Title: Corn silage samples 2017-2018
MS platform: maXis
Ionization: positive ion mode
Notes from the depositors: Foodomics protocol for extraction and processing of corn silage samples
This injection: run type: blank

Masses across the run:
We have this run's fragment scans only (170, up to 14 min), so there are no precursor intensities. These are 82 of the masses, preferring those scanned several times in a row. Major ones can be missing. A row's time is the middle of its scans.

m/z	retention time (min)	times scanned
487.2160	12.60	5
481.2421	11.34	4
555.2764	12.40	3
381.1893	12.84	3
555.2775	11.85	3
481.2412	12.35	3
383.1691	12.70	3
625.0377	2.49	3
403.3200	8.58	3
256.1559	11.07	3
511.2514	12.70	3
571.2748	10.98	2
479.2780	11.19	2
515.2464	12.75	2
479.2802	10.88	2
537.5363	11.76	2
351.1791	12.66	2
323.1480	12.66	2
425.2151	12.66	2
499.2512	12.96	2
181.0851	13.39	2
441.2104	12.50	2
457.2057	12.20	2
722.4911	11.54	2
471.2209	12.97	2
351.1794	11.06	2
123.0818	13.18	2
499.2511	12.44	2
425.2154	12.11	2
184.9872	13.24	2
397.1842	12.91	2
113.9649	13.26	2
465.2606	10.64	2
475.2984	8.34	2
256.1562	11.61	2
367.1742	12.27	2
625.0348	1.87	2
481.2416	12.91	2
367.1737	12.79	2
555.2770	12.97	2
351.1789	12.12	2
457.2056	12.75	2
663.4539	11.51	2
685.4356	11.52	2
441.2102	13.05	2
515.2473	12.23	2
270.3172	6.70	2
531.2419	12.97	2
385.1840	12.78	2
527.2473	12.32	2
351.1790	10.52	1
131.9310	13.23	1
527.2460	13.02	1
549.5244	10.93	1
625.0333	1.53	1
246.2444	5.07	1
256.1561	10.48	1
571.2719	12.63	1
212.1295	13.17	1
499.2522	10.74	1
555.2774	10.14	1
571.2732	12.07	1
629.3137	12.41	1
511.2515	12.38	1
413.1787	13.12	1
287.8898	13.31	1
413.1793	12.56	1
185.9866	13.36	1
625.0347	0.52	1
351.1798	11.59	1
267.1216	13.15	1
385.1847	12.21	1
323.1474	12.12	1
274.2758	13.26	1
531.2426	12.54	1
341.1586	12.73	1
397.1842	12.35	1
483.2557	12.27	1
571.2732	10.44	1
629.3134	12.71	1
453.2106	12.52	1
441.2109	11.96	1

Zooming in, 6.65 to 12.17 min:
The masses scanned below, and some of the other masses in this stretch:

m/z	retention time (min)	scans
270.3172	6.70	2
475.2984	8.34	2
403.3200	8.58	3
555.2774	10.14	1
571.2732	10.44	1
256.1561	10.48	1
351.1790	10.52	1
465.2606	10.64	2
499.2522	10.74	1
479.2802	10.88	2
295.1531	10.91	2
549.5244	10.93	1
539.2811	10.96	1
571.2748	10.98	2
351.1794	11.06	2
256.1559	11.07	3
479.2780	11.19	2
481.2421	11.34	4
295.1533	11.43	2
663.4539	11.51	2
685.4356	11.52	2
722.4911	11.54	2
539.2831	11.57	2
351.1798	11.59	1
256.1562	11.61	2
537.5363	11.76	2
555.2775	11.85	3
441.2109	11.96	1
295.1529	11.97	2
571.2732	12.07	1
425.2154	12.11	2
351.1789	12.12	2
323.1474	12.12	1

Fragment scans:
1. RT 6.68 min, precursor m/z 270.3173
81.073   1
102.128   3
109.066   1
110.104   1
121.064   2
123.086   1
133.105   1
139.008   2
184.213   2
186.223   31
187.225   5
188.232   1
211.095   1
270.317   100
Composition C18H40N+; not identified further. This scan alone may not settle the call. Confidence 0.96.
Peaks: 270.317 C18H40N+ precursor | 186.223 C12H28N+ (loss of C6H12) | 102.128 C6H16N+ (loss of C12H24)

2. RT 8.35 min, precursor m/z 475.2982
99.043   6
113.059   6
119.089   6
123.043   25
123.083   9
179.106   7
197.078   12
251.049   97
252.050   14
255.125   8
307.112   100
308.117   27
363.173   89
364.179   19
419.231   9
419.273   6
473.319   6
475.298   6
Ion C28H44O4P+, likely [M+H]+ of C28H43O4P; structure open. Confidence 0.86.
Peaks: 475.298 C28H44O4P+ precursor | 419.273 C25H40O3P+ (loss of C3H4O) | 363.173 C20H28O4P+ (loss of C8H16) | 307.112 C16H20O4P+ (loss of C12H24) | 251.049 C12H12O4P+

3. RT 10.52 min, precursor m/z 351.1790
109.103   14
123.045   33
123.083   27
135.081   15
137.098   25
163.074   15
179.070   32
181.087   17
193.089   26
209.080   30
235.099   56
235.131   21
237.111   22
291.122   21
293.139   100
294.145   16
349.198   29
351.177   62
Fragments with one fitting formula: 109.103 C8H13+. No confident formula. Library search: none.

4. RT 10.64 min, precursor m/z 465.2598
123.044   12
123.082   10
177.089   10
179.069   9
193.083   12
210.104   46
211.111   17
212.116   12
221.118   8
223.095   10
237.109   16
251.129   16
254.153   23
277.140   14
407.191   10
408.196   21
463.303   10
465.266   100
No confident formula. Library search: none.

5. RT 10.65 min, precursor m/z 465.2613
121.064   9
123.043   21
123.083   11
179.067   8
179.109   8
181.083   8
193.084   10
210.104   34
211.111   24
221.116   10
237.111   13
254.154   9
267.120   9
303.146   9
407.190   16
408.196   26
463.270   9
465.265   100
No confident formula. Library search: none.

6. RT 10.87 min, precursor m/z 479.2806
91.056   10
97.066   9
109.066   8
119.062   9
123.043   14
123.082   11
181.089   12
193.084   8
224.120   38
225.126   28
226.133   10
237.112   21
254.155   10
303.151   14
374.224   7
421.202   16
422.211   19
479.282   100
Fragments with one fitting formula: 91.056 C7H7+. No confident formula. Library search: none.

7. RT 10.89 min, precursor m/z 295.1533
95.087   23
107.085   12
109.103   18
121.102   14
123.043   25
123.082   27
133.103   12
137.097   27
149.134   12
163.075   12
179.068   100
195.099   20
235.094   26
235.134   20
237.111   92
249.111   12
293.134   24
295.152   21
Ion formula probably C16H23O5+. This spectrum alone may not be enough to confirm it.

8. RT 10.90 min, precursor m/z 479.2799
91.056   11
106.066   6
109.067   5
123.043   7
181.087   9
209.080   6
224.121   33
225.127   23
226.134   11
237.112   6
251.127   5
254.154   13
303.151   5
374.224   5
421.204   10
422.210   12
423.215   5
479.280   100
Fragments with one fitting formula: 91.056 C7H7+. No confident formula. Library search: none.

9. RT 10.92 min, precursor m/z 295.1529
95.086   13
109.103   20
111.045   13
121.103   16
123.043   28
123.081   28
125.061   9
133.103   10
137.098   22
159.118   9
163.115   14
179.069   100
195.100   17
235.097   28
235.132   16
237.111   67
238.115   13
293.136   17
Ion formula probably C16H23O5+. This spectrum alone may not be enough to confirm it.

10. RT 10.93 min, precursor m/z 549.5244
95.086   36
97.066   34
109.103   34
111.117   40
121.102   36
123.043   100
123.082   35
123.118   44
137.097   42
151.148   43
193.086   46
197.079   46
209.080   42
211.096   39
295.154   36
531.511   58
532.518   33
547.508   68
Fragments with one fitting formula: 111.117 C8H15+, 109.103 C8H13+. No confident formula. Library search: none.

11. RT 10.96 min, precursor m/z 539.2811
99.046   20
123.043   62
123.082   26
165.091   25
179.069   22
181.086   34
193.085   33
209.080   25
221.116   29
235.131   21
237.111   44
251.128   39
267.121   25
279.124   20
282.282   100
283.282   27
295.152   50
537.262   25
Fragments with one fitting formula: 99.046 C5H7O2+. No confident formula. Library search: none.

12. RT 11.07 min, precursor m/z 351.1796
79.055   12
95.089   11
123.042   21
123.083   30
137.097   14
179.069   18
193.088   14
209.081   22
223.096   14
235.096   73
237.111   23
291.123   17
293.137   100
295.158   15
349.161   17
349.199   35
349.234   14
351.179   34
Ion C17H28NaO6+, likely [M+Na]+ of C17H28O6; structure open. Confidence 0.77.
Peaks: 351.179 C17H28NaO6+ precursor | 291.123 C14H20NaO5+ (loss of C3H8O) | 235.096 C11H16NaO4+ (loss of C6H12O2) | 193.088 C11H13O3+ | 137.097 C9H13O+ | 79.055 C6H7+

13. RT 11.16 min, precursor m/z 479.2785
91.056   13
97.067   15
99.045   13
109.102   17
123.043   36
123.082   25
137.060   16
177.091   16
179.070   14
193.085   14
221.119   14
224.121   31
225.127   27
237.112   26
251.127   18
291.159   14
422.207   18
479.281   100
Ion formula probably C25H39N2O7+. This spectrum alone may not be enough to confirm it. Confidence 0.51.
Peaks: 479.281 C25H39N2O7+ precursor | 225.127 C11H17N2O3+ | 193.085 C6H13N2O5+ | 109.102 C8H13+ | 99.045 C5H7O2+ | 97.067 C6H9O+ | 91.056 C7H7+

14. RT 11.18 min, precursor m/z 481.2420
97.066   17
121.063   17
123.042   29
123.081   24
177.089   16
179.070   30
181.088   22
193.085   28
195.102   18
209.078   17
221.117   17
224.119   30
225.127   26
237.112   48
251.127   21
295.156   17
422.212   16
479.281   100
No confident formula. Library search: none.

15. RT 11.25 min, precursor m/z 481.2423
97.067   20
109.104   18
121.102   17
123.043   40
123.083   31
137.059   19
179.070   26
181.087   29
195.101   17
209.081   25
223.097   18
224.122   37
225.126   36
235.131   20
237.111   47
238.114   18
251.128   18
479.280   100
Fragments with one fitting formula: 121.102 C9H13+, 97.067 C6H9O+. No confident formula. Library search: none.

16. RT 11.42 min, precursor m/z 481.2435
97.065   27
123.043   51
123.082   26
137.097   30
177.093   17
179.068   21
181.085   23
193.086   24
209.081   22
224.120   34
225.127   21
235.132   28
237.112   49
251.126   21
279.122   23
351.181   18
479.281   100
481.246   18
No confident formula. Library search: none.

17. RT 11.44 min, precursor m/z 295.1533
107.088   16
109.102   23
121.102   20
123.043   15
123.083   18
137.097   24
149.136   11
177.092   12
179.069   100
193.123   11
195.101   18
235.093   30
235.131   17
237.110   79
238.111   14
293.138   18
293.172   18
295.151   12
Ion formula probably C16H23O5+. This spectrum alone may not be enough to confirm it.

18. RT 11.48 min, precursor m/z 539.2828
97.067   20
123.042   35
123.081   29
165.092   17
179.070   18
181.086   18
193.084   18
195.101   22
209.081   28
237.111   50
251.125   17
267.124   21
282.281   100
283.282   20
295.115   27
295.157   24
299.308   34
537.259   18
Tentative formulas, best first: C27H43N2O7S+, score 0.09. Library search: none.

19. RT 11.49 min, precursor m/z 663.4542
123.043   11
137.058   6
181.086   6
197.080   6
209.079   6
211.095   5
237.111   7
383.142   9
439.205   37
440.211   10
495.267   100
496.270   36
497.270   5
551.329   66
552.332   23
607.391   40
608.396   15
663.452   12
Likely Tris(2,4-di-tert-butylphenyl)phosphate, CC(C)(C)c1ccc(OP(=O)(Oc2ccc(C(C)(C)C)cc2C(C)(C)C)Oc2ccc(C(C)(C)C)cc2C(C)(C)C)c(C(C)(C)C)c1 (C42H63O4P, [M+H]+). Confidence 0.81.
Peaks: 663.452 C42H64O4P+ precursor | 551.329 C34H48O4P+ (loss of C8H16) | 495.267 C30H40O4P+ (loss of C12H24) | 439.205 C26H32O4P+ | 383.142 C22H24O4P+
Structure candidates for C42H63O4P [M+H]+, most likely first: Tris(2,4-di-tert-butylphenyl)phosphate, CC(C)(C)c1ccc(OP(=O)(Oc2ccc(C(C)(C)C)cc2C(C)(C)C)Oc2ccc(C(C)(C)C)cc2C(C)(C)C)c(C(C)(C)C)c1: 0.81 | not listed: 0.19

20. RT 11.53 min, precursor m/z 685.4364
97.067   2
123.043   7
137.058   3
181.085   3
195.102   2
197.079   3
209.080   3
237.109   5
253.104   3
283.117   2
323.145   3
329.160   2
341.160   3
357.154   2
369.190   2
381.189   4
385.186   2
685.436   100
Elutes with scan 19, and the two masses fit one molecule, C42H63O4P, as [M+H]+ there and [M+Na]+ here. The ion is then C42H63NaO4P+.

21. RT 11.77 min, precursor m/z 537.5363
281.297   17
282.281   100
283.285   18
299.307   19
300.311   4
[M+H]+ of C34H68N2O2; a weak lead is N-[2-(hexadecanoylamino)ethyl]hexadecanamide, CCCCCCCCCCCCCCCC(=O)NCCNC(=O)CCCCCCCCCCCCCCC or something close to it. Confidence 0.68.
Peaks: 299.307 C18H39N2O+ | 282.281 C18H36NO+ | 281.297 C18H37N2+

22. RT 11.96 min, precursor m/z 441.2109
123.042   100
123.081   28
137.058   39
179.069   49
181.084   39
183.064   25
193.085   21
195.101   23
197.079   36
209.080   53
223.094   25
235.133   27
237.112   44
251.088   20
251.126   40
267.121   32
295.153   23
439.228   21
No confident formula. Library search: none.

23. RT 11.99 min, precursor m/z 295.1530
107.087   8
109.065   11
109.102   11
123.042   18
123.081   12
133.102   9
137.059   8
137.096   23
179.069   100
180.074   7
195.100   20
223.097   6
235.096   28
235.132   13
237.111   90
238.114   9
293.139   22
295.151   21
Ion formula probably C14H24NaO5+. This scan alone may not settle the call. Confidence 0.74.
Peaks: 235.096 C11H16NaO4+ (loss of C3H8O) | 133.102 C10H13+ | 109.102 C8H13+ (loss of C6H11NaO5) | 109.065 C7H9O+ (loss of C7H15NaO4) | 107.087 C8H11+ (loss of C6H13NaO5)
Structure candidates for C14H24O5 [M+Na]+, most likely first: 1,2-bis[(4S)-2,2-dimethyl-1,3-dioxolan-4-yl]but-3-en-2-ol, C=CC(O)(CC1COC(C)(C)O1)C1COC(C)(C)O1: 0.10 | not listed: 0.90

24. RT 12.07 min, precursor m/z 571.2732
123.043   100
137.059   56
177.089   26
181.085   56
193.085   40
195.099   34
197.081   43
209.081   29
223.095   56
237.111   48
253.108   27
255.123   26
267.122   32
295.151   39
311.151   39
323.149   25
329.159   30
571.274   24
Tentative formulas, best first: C26H44NaO12+, score 0.09. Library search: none.

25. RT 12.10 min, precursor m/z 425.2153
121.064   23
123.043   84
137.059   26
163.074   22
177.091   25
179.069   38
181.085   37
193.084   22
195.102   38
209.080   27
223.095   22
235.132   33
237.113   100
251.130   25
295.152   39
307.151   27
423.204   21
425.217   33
Ion C20H34NaO8+, likely [M+Na]+ of C20H34O8; structure open. Confidence 0.89.
Peaks: 425.217 C20H34NaO8+ precursor | 193.084 C9H14NaO3+ | 181.085 C8H14NaO3+ | 163.074 C8H12NaO2+

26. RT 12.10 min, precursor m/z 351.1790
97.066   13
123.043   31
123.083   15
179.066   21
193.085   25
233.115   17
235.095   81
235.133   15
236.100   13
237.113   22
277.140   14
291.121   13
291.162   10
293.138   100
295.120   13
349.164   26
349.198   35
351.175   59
No confident formula. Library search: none.

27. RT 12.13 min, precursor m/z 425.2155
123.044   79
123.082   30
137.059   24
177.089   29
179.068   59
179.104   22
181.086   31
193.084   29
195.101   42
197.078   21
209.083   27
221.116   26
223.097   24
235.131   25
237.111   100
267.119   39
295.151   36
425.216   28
Ion C20H34NaO8+, likely [M+Na]+ of C20H34O8; structure open. Confidence 0.89.
Peaks: 425.216 C20H34NaO8+ precursor | 193.084 C9H14NaO3+ | 181.086 C8H14NaO3+

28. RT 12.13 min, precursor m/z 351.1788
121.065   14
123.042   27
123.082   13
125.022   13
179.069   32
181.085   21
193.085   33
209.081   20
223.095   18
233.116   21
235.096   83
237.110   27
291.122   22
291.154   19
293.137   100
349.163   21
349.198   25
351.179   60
Ion C17H28NaO6+, likely [M+Na]+ of C17H28O6; structure open. Confidence 0.81.
Peaks: 351.179 C17H28NaO6+ precursor | 291.122 C14H20NaO5+ (loss of C3H8O) | 235.096 C11H16NaO4+ (loss of C6H12O2) | 233.116 C12H18NaO3+ (loss of C5H10O3) | 193.085 C9H14NaO3+ (loss of C8H14O3) | 181.085 C8H14NaO3+ (loss of C9H14O3) | 125.022 C4H6NaO3+

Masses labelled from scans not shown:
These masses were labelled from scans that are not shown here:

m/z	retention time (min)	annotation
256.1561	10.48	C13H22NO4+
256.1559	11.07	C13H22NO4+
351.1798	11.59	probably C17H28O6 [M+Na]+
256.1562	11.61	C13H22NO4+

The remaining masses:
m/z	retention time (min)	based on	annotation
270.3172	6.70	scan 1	probably C18H40N+
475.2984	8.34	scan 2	probably C28H43O4P [M+H]+
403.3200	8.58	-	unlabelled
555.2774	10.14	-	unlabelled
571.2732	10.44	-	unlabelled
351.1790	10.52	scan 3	unlabelled
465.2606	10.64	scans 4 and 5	unlabelled
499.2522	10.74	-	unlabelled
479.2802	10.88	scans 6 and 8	unlabelled
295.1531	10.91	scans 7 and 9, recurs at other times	tentatively C16H23O5+ (perhaps background, or a peak's tail)
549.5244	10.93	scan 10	unlabelled
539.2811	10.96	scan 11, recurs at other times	unlabelled (perhaps background, or a peak's tail)
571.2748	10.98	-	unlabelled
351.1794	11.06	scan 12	probably C17H28O6 [M+Na]+
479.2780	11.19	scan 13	tentatively C25H39N2O7+
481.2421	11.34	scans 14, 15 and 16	unlabelled
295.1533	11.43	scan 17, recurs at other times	tentatively C16H23O5+ (perhaps background, or a peak's tail)
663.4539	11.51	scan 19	likely Tris(2,4-di-tert-butylphenyl)phosphate, C42H63O4P [M+H]+, usually a lab contaminant
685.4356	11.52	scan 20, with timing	probably [M+Na]+ of the molecule that gives 663.4539 (likely Tris(2,4-di-tert-butylphenyl)phosphate), usually a lab contaminant
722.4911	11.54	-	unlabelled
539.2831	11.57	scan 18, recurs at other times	unlabelled (perhaps background, or a peak's tail)
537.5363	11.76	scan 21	tentatively N-[2-(hexadecanoylamino)ethyl]hexadecanamide or an isomer, C34H68N2O2 [M+H]+, usually a lab contaminant
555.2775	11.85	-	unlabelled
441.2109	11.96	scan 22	unlabelled
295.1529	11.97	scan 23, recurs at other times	tentatively C14H24NaO5+ (perhaps background, or a peak's tail)
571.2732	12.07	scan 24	unlabelled
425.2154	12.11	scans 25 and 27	probably C20H34O8 [M+Na]+
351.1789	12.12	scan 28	probably C17H28O6 [M+Na]+
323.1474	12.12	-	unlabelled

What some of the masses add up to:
- At 11.51 min, 2 masses probably come from one molecule, likely Tris(2,4-di-tert-butylphenyl)phosphate (C42H63O4P), usually a lab contaminant: 663.4539 [M+H]+ and 685.4356 [M+Na]+.